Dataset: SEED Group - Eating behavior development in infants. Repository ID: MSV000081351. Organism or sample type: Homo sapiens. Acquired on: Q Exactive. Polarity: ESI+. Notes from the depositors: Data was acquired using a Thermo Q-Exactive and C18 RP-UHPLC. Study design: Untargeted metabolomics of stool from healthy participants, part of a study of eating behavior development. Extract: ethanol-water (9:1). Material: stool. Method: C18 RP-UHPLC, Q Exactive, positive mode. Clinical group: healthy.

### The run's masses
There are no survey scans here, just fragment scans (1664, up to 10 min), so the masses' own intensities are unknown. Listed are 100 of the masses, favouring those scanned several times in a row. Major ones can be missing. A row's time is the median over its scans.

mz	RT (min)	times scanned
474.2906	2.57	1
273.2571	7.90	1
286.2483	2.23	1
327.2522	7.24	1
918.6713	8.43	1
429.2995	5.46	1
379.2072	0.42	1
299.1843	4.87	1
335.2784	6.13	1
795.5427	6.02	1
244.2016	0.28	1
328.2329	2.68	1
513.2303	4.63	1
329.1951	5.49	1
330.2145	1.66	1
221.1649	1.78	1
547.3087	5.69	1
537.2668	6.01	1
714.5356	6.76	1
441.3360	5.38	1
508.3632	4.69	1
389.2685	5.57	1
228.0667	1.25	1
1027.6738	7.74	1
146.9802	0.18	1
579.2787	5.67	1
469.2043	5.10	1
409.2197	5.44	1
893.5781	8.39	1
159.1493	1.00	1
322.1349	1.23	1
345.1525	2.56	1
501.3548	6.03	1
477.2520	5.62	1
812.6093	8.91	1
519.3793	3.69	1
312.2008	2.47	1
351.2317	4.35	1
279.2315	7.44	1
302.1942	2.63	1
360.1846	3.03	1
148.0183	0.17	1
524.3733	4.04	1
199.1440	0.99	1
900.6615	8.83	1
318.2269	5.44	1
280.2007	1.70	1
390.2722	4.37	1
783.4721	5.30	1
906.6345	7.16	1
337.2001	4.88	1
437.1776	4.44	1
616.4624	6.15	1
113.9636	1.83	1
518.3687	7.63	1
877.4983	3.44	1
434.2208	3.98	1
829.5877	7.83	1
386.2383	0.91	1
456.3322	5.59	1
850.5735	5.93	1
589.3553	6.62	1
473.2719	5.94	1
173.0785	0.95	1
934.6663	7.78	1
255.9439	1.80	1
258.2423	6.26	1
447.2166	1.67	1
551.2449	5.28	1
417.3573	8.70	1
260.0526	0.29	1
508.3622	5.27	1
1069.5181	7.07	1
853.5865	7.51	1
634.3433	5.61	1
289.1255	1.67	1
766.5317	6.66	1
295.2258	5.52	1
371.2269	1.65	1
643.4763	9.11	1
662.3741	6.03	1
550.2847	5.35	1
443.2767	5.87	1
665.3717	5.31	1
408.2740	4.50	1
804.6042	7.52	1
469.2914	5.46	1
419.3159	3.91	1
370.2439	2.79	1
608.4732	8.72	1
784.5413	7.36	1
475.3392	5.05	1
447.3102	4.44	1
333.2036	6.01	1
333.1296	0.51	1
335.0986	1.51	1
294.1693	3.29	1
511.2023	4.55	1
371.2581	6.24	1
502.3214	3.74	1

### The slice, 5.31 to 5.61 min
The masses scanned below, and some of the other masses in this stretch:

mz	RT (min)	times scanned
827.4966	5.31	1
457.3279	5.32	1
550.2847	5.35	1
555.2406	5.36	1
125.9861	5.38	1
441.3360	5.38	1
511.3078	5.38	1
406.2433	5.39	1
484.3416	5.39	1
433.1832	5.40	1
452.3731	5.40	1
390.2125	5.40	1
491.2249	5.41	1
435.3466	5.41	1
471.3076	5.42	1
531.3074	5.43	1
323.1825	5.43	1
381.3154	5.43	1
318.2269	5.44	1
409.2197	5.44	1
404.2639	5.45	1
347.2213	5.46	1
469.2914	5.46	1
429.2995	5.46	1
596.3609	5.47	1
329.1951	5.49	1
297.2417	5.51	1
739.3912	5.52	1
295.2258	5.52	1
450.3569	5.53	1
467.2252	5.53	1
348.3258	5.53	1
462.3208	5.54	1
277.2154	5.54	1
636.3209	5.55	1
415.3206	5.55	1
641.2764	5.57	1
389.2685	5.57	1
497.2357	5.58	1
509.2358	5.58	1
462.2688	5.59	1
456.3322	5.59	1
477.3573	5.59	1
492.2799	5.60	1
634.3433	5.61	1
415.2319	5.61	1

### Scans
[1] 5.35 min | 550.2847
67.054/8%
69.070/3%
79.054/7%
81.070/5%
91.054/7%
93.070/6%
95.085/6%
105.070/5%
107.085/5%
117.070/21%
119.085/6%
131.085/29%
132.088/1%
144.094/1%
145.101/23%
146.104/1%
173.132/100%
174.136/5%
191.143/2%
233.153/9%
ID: Likely formula C25H40O12 ([M+NH4]+, ion C25H44NO12+).
Fragment ions: 67.054 C5H7+; 79.054 C6H7+; 81.070 C6H9+; 91.054 C7H7+; 93.070 C7H9+; 95.085 C7H11+; 105.070 C8H9+; 107.085 C8H11+; 117.070 C9H9+; 119.085 C9H11+; 131.085 C10H11+; 145.101 C11H13+; 173.132 C13H17+; 233.153 C15H21O2+

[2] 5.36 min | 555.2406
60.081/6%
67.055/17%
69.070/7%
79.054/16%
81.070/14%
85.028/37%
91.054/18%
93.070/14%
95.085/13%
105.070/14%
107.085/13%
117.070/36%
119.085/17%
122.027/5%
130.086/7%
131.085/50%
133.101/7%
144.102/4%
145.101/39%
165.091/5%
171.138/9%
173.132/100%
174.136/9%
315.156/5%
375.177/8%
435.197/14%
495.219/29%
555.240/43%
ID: Elutes with scan 1, and together they fit one molecule, C25H40O12, as [M+NH4]+ there and [M+Na]+ here. So this ion is probably C25H40NaO12+.
Fragment ions: 67.055 C5H7+; 69.070 C5H9+; 79.054 C6H7+; 81.070 C6H9+; 85.028 C4H5O2+; 91.054 C7H7+; 93.070 C7H9+; 95.085 C7H11+; 105.070 C8H9+; 107.085 C8H11+; 117.070 C9H9+; 119.085 C9H11+; 131.085 C10H11+; 145.101 C11H13+; 165.091 C10H13O2+; 171.138 C10H19O2+; 173.132 C13H17+; 315.156 C17H24NaO4+; 375.177 C19H28NaO6+ (C6H12O6 lost); 435.197 C21H32NaO8+ (C4H8O4 lost); 495.219 C23H36NaO10+ (C2H4O2 lost); 555.240 C25H40NaO12+ precursor

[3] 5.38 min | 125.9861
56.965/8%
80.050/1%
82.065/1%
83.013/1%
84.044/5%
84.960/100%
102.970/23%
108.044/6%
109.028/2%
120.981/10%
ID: Probably not a sample metabolite as such: calcium adduct ion, CaC3H4NO2+.

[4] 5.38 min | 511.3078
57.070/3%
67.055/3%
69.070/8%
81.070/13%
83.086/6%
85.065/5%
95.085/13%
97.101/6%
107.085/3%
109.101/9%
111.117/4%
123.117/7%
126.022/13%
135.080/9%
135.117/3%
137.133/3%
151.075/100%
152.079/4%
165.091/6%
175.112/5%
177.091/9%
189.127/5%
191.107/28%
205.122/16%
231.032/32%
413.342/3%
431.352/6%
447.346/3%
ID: Best ion formula, uncertain: C24H47O11+. This scan alone may not settle the call.
Fragment ions: 69.070 C5H9+; 81.070 C6H9+; 83.086 C6H11+; 85.065 C5H9O+; 95.085 C7H11+; 97.101 C7H13+; 109.101 C8H13+; 111.117 C8H15+; 123.117 C9H15+; 135.080 C9H11O+; 151.075 C9H11O2+; 165.091 C10H13O2+; 175.112 C12H15O+; 177.091 C11H13O2+; 189.127 C13H17O+; 191.107 C12H15O2+; 205.122 C13H17O2+
Candidates for C24H46O11 [M+H]+, with the chance of each: CCCCC(CC)C(=O)OCCOCCOCCOCCOCCOCCOCCOCC(=O)O 0.10; CCCCCCCC(=O)OCCOCCOCCOCCOCCOCCOCCOCC(=O)O 0.08; something else 0.82

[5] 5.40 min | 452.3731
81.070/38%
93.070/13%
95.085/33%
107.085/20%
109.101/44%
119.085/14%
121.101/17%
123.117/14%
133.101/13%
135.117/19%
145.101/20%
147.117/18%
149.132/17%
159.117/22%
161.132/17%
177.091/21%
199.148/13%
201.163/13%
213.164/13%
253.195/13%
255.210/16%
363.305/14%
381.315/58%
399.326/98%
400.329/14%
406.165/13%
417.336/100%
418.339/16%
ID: Likely formula C27H46O4 ([M+NH4]+, ion C27H50NO4+). Class: Steroids and steroid derivatives.
Fragment ions: 81.070 C6H9+; 93.070 C7H9+; 95.085 C7H11+; 107.085 C8H11+; 109.101 C8H13+; 119.085 C9H11+; 121.101 C9H13+; 123.117 C9H15+; 135.117 C10H15+; 145.101 C11H13+; 147.117 C11H15+; 149.132 C11H17+; 159.117 C12H15+; 161.132 C12H17+; 177.091 C11H13O2+; 199.148 C15H19+; 201.163 C15H21+; 213.164 C16H21+; 363.305 C27H39+; 381.315 C27H41O+; 399.326 C27H43O2+ (2 H2O + NH3 lost); 417.336 C27H45O3+ (H2O + NH3 lost)
Candidates for C27H46O4 [M+NH4]+, with the chance of each: 3alpha,7alpha,12alpha-trihydroxy-5beta-cholestan-26-al, CC(C=O)CCCC(C)C1CCC2C3C(O)CC4CC(O)CCC4(C)C3CC(O)C12C 0.12; 5-Cholestene-3beta,7alpha,12alpha,25-tetrol, CC(CCCC(C)(C)O)C1CCC2C3C(O)C=C4CC(O)CCC4(C)C3CC(O)C12C 0.04; CC(CCC(O)C(C)(C)O)C1CCC2C3C(O)CC4CC(=O)CCC4(C)C3CCC12C 0.03; something else 0.81

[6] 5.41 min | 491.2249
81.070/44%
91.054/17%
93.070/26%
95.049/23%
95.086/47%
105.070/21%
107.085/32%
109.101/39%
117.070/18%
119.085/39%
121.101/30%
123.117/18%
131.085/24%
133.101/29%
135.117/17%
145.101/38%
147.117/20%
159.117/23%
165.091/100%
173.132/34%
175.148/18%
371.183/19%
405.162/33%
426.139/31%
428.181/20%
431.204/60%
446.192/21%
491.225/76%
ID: Likely formula C24H36O9 ([M+Na]+, ion C24H36NaO9+).
Fragment ions: 81.070 C6H9+; 91.054 C7H7+; 93.070 C7H9+; 95.049 C6H7O+; 95.086 C7H11+; 105.070 C8H9+; 107.085 C8H11+; 109.101 C8H13+; 117.070 C9H9+; 119.085 C9H11+; 121.101 C9H13+; 123.117 C9H15+; 131.085 C10H11+; 135.117 C10H15+; 145.101 C11H13+; 147.117 C11H15+; 159.117 C12H15+; 165.091 C10H13O2+; 173.132 C13H17+; 175.148 C13H19+; 431.204 C22H32NaO7+ (C2H4O2 lost); 446.192 C22H31NaO8+•; 491.225 C24H36NaO9+ precursor

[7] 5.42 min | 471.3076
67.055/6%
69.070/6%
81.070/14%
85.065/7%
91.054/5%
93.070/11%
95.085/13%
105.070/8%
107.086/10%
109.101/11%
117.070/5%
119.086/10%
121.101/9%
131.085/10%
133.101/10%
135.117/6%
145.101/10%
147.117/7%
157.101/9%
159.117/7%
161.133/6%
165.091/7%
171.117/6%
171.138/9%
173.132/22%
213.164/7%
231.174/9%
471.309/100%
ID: Best ion formula, uncertain: C27H44NaO5+.
Fragment ions: 67.055 C5H7+; 69.070 C5H9+; 81.070 C6H9+; 85.065 C5H9O+; 91.054 C7H7+; 93.070 C7H9+; 95.085 C7H11+; 105.070 C8H9+; 107.086 C8H11+; 109.101 C8H13+; 117.070 C9H9+; 119.086 C9H11+; 121.101 C9H13+; 131.085 C10H11+; 135.117 C10H15+; 145.101 C11H13+; 147.117 C11H15+; 157.101 C12H13+; 159.117 C12H15+; 161.133 C12H17+; 165.091 C10H13O2+; 171.117 C13H15+; 171.138 C10H19O2+; 173.132 C13H17+; 213.164 C16H21+; 231.174 C16H23O+; 471.309 C27H44NaO5+ precursor

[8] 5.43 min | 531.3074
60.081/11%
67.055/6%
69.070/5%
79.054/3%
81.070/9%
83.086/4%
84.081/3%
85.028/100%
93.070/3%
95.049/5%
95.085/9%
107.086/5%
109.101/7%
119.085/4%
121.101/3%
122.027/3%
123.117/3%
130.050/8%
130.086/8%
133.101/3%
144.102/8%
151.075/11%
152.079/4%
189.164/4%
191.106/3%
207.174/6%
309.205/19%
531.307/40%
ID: Formula candidates: C29H43N2O7+ 0.15; C26H47N2O7S+ 0.08. Small ions: 144.102 C7H14NO2+, 130.050 C5H8NO3+, 109.101 C8H13+, 107.086 C8H11+, 95.085 C7H11+, 85.028 C4H5O2+, 81.070 C6H9+, 67.055 C5H7+, 60.081 C3H10N+. Possible markers: 85.028 (the acylcarnitine marker).

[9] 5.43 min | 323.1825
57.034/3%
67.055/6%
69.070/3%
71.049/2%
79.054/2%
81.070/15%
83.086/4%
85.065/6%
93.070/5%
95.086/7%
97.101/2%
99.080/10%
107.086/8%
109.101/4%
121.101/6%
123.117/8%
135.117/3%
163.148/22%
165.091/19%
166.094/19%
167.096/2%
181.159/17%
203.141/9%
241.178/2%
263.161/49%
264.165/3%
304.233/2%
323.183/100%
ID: Likely formula C16H28O5 ([M+Na]+, ion C16H28NaO5+).
Fragment ions: 57.034 C3H5O+; 67.055 C5H7+; 69.070 C5H9+; 71.049 C4H7O+; 81.070 C6H9+; 83.086 C6H11+; 85.065 C5H9O+; 93.070 C7H9+; 95.086 C7H11+; 97.101 C7H13+; 99.080 C6H11O+; 107.086 C8H11+; 109.101 C8H13+; 121.101 C9H13+; 123.117 C9H15+; 135.117 C10H15+ (C6H13NaO5 lost); 163.148 C12H19+ (C4H9NaO5 lost); 165.091 C10H13O2+; 181.159 C12H21O+ (C4H7NaO4 lost); 203.141 C12H20NaO+ (C4H8O4 lost); 263.161 C14H24NaO3+ (C2H4O2 lost); 323.183 C16H28NaO5+ precursor

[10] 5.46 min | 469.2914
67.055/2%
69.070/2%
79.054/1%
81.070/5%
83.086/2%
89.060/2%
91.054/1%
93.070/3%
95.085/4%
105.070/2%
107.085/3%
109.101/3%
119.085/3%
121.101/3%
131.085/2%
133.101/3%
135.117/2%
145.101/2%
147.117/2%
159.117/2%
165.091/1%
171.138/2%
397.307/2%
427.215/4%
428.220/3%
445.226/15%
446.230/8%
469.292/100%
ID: Best ion formula, uncertain: C27H42NaO5+. Another ion of the same compound would help confirm this.
Fragment ions: 67.055 C5H7+; 69.070 C5H9+; 79.054 C6H7+; 81.070 C6H9+; 83.086 C6H11+; 91.054 C7H7+; 93.070 C7H9+; 95.085 C7H11+; 105.070 C8H9+; 107.085 C8H11+; 109.101 C8H13+; 119.085 C9H11+; 121.101 C9H13+; 131.085 C10H11+; 135.117 C10H15+; 145.101 C11H13+; 147.117 C11H15+; 159.117 C12H15+; 165.091 C10H13O2+; 171.138 C10H19O2+; 397.307 C25H42NaO2+ (C2O3 lost); 469.292 C27H42NaO5+ precursor

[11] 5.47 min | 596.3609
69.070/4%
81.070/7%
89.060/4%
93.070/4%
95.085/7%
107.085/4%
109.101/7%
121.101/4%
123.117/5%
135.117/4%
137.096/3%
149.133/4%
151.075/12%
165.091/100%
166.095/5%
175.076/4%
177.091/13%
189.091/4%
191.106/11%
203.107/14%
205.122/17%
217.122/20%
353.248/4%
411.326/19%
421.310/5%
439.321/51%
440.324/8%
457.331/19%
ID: Formula candidates: C32H54NO7S+ 0.41. Small ions: 109.101 C8H13+, 95.085 C7H11+, 81.070 C6H9+.

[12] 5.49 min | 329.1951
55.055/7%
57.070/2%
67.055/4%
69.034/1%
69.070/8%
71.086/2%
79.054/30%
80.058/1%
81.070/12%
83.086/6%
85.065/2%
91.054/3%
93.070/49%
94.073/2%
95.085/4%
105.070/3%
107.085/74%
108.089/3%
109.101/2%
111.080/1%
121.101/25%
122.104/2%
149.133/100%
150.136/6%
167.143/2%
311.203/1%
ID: Likely formula C17H28O6 ([M+H]+, ion C17H29O6+). Class: Carboxylic acids and derivatives.
Fragment ions: 55.055 C4H7+; 69.070 C5H9+; 79.054 C6H7+; 81.070 C6H9+; 83.086 C6H11+; 93.070 C7H9+; 95.085 C7H11+; 107.085 C8H11+; 121.101 C9H13+; 149.133 C11H17+ (C6H12O6 lost)

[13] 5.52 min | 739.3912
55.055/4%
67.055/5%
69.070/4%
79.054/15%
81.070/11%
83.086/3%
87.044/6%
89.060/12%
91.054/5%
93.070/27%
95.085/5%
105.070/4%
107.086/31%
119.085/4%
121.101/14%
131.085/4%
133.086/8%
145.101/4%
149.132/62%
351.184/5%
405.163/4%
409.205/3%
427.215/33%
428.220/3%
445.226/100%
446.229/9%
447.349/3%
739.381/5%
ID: Best ion formula, uncertain: C36H60NaO14+. Another ion of the same compound would help confirm this.
Fragment ions: 67.055 C5H7+; 79.054 C6H7+; 81.070 C6H9+; 87.044 C4H7O2+; 89.060 C4H9O2+; 91.054 C7H7+; 93.070 C7H9+; 95.085 C7H11+; 105.070 C8H9+; 107.086 C8H11+; 119.085 C9H11+; 121.101 C9H13+; 131.085 C10H11+; 149.132 C11H17+; 445.226 C18H37O12+; 739.381 C36H60NaO14+ precursor

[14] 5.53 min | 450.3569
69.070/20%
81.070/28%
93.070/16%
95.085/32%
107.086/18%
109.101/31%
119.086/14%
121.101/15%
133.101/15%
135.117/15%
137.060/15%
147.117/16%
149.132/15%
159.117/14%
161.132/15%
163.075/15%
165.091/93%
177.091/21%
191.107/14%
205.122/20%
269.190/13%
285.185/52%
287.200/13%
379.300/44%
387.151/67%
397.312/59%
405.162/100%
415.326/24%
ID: Likely formula C27H44O4 ([M+NH4]+, ion C27H48NO4+).
Fragment ions: 69.070 C5H9+; 81.070 C6H9+; 93.070 C7H9+; 95.085 C7H11+; 107.086 C8H11+; 109.101 C8H13+; 119.086 C9H11+; 121.101 C9H13+; 135.117 C10H15+; 137.060 C8H9O2+; 147.117 C11H15+; 149.132 C11H17+; 159.117 C12H15+; 161.132 C12H17+; 163.075 C10H11O2+; 165.091 C10H13O2+; 177.091 C11H13O2+; 191.107 C12H15O2+; 205.122 C13H17O2+; 379.300 C27H39O+; 397.312 C27H41O2+ (2 H2O + NH3 lost)
Candidates for C27H44O4 [M+NH4]+, with the chance of each: Calcitetrol, C=C1C(=CC=C2CCCC3(C)C2CCC3C(C)CCC(O)C(C)(C)O)CC(O)CC1O 0.14; CC(C)=CCCC(CO)C1CCC2C3=CC(O)C4(O)CC(O)CCC4(C)C3CCC21C 0.05; 2,22-dideoxyecdysone, CC(CCCC(C)(C)O)C1CCC2(O)C3=CC(=O)C4CC(O)CCC4(C)C3CCC12C 0.04; 1-alpha-25,26-dihydroxy-vitamin D3, C=C1C(=CC=C2CCCC3(C)C2CCC3C(C)CCCC(C)(O)CO)CC(O)CC1O 0.03; something else 0.74

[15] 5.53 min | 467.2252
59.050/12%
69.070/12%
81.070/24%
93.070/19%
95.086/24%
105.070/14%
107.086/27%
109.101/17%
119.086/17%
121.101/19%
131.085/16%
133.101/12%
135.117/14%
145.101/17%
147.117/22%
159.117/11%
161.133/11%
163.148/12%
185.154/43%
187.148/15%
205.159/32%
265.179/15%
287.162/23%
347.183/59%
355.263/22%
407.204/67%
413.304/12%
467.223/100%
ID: Likely formula C22H36O9 ([M+Na]+, ion C22H36NaO9+).
Fragment ions: 59.050 C3H7O+; 69.070 C5H9+; 81.070 C6H9+; 93.070 C7H9+; 95.086 C7H11+; 105.070 C8H9+; 107.086 C8H11+; 109.101 C8H13+; 119.086 C9H11+; 121.101 C9H13+; 131.085 C10H11+; 135.117 C10H15+; 145.101 C11H13+; 147.117 C11H15+; 159.117 C12H15+; 161.133 C12H17+; 163.148 C12H19+; 185.154 C11H21O2+; 187.148 C14H19+; 205.159 C14H21O+; 265.179 C16H25O3+; 287.162 C16H24NaO3+ (C6H12O6 lost); 347.183 C18H28NaO5+ (C4H8O4 lost); 407.204 C20H32NaO7+ (C2H4O2 lost); 467.223 C22H36NaO9+ precursor

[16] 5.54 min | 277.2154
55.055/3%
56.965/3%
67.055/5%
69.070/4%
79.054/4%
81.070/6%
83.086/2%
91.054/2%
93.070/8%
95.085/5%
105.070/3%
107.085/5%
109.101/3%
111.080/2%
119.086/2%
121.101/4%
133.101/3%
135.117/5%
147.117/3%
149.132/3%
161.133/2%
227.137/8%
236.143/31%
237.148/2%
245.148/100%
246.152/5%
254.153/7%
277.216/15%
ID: Composition C18H29O2+; not identified further. Much of the strong signal is not assigned to this ion.

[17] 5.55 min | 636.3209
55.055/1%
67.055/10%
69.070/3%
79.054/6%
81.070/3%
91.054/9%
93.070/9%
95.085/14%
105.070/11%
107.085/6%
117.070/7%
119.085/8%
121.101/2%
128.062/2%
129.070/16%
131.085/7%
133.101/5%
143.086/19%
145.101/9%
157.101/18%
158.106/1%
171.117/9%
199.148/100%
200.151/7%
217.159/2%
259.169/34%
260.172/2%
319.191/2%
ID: Formula candidates: C29H50NO14+ 0.52. The first would be C29H46O14 as [M+NH4]+. If C29H50NO14+: fragments: 259.169 C17H23O2+, 199.148 C15H19+, 171.117 C13H15+, 157.101 C12H13+, 145.101 C11H13+, 143.086 C11H11+, 131.085 C10H11+, 129.070 C10H9+, 119.085 C9H11+, 117.070 C9H9+, 107.085 C8H11+, 105.070 C8H9+, 95.085 C7H11+, 93.070 C7H9+, 91.054 C7H7+, 79.054 C6H7+, 67.055 C5H7+.

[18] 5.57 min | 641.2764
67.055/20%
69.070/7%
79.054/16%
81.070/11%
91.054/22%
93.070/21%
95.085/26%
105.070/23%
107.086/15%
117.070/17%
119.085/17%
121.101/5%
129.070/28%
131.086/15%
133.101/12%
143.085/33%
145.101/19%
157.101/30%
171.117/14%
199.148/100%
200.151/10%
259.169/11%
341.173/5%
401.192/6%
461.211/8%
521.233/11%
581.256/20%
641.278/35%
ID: Formula candidates: C26H45N2O16+ 0.49; C31H45O14+ 0.14. Neutral losses: C2H4O2 to 581.256. Small ions: 171.117 C13H15+, 157.101 C12H13+, 145.101 C11H13+, 143.085 C11H11+, 131.086 C10H11+, 129.070 C10H9+, 121.101 C9H13+, 119.085 C9H11+, 117.070 C9H9+, 107.086 C8H11+, 105.070 C8H9+, 95.085 C7H11+, 93.070 C7H9+, 91.054 C7H7+, 81.070 C6H9+, 79.054 C6H7+, 69.070 C5H9+, 67.055 C5H7+. Possible markers: 91.054 (benzyl or tropylium).

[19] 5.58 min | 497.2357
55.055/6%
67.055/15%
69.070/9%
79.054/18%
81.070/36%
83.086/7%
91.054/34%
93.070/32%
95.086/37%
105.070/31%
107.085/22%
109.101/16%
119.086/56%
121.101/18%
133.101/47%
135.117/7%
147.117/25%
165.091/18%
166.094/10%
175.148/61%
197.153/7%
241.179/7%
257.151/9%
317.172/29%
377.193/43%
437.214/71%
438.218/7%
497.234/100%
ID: Formula candidates: C23H38NaO10+ 0.09. Neutral losses: C2H4O2 to 437.214, C6H12O6 to 317.172. Small ions: 147.117 C11H15+, 135.117 C10H15+, 121.101 C9H13+, 119.086 C9H11+, 109.101 C8H13+, 107.085 C8H11+, 105.070 C8H9+, 95.086 C7H11+, 93.070 C7H9+, 91.054 C7H7+, 83.086 C6H11+, 81.070 C6H9+, 79.054 C6H7+, 69.070 C5H9+, 67.055 C5H7+, 55.055 C4H7+. Possible markers: 91.054 (benzyl or tropylium).

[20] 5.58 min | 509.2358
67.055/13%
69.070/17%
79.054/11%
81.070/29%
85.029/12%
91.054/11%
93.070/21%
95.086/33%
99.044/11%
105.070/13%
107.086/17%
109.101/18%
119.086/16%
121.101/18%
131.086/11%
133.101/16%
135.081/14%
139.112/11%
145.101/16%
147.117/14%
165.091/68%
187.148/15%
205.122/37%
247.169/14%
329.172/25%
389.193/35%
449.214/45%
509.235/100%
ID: Best ion formula, uncertain: C24H38NaO10+.
Fragment ions: 67.055 C5H7+; 69.070 C5H9+; 79.054 C6H7+; 81.070 C6H9+; 85.029 C4H5O2+; 91.054 C7H7+; 93.070 C7H9+; 95.086 C7H11+; 99.044 C5H7O2+; 105.070 C8H9+; 107.086 C8H11+; 109.101 C8H13+; 119.086 C9H11+; 121.101 C9H13+; 131.086 C10H11+; 135.081 C9H11O+; 139.112 C9H15O+; 145.101 C11H13+; 147.117 C11H15+; 165.091 C10H13O2+; 187.148 C14H19+; 205.122 C13H17O2+; 247.169 C16H23O2+; 329.172 C18H26NaO4+ (C6H12O6 lost); 389.193 C20H30NaO6+ (C4H8O4 lost); 449.214 C22H34NaO8+ (C2H4O2 lost); 509.235 C24H38NaO10+ precursor

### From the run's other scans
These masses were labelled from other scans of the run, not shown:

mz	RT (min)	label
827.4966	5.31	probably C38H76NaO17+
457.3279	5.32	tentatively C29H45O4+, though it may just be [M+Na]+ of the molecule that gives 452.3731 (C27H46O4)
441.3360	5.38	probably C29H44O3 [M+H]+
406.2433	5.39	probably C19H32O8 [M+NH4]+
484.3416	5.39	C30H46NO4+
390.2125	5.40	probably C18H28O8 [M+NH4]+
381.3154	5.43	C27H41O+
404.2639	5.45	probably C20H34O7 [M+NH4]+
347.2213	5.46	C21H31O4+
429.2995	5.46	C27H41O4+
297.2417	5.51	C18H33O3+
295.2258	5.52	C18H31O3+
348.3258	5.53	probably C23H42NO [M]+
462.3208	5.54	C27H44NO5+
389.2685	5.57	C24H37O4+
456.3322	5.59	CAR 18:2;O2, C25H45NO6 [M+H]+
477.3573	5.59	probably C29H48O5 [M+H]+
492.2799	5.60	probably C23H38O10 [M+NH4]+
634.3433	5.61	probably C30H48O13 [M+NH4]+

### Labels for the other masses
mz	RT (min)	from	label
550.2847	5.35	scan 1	probably C25H40O12 [M+NH4]+
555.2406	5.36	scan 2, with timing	probably [M+Na]+ of the molecule that gives 550.2847 (C25H40O12)
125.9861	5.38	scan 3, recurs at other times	probably a calcium adduct ion (perhaps background, or a peak's tail)
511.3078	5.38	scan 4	tentatively C24H47O11+
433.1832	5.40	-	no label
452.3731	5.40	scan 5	probably C27H46O4 [M+NH4]+
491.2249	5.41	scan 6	probably C24H36O9 [M+Na]+
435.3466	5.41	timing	probably [M+H]+ of the molecule that gives 452.3731 (C27H46O4)
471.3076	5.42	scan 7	tentatively C27H44NaO5+
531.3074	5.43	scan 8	no label
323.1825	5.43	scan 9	probably C16H28O5 [M+Na]+
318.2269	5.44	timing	probably [M+NH4]+ of the molecule that gives 323.1825 (C16H28O5)
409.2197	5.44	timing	probably [M+Na]+ of the molecule that gives 404.2639 (C20H34O7)
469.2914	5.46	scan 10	tentatively C27H42NaO5+
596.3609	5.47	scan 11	no label
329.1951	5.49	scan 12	probably C17H28O6 [M+H]+
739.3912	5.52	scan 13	tentatively C36H60NaO14+
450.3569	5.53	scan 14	probably C27H44O4 [M+NH4]+
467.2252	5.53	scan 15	probably C22H36O9 [M+Na]+
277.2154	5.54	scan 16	probably C18H29O2+ (the spectrum may be mixed)
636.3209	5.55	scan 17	no label
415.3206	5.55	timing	probably [M+H-H2O]+ of the molecule that gives 450.3569 (C27H44O4)
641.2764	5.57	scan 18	no label
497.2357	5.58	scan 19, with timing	probably [M+Na]+ of the molecule that gives 492.2799 (C23H38O10)
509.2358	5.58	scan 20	tentatively C24H38NaO10+
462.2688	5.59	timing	probably [M+NH4]+ of the molecule that gives 467.2252 (C22H36O9)
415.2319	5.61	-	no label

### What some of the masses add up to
- At 5.35 min, 2 masses probably come from one molecule, C25H40O12: 550.2847 [M+NH4]+ and 555.2406 [M+Na]+.
- At 5.40 min, 2 masses probably come from one molecule, C27H46O4: 452.3731 [M+NH4]+ and 435.3466 [M+H]+.
- At 5.43 min, 2 masses probably come from one molecule, C16H28O5: 323.1825 [M+Na]+ and 318.2269 [M+NH4]+.
- At 5.45 min, 2 masses probably come from one molecule, C20H34O7: 404.2639 [M+NH4]+ and 409.2197 [M+Na]+.
- At 5.53 min, 2 masses probably come from one molecule, C27H44O4: 450.3569 [M+NH4]+ and 415.3206 [M+H-H2O]+.
- At 5.53 min, 2 masses probably come from one molecule, C22H36O9: 467.2252 [M+Na]+ and 462.2688 [M+NH4]+.
- At 5.60 min, 2 masses probably come from one molecule, C23H38O10: 492.2799 [M+NH4]+ and 497.2357 [M+Na]+.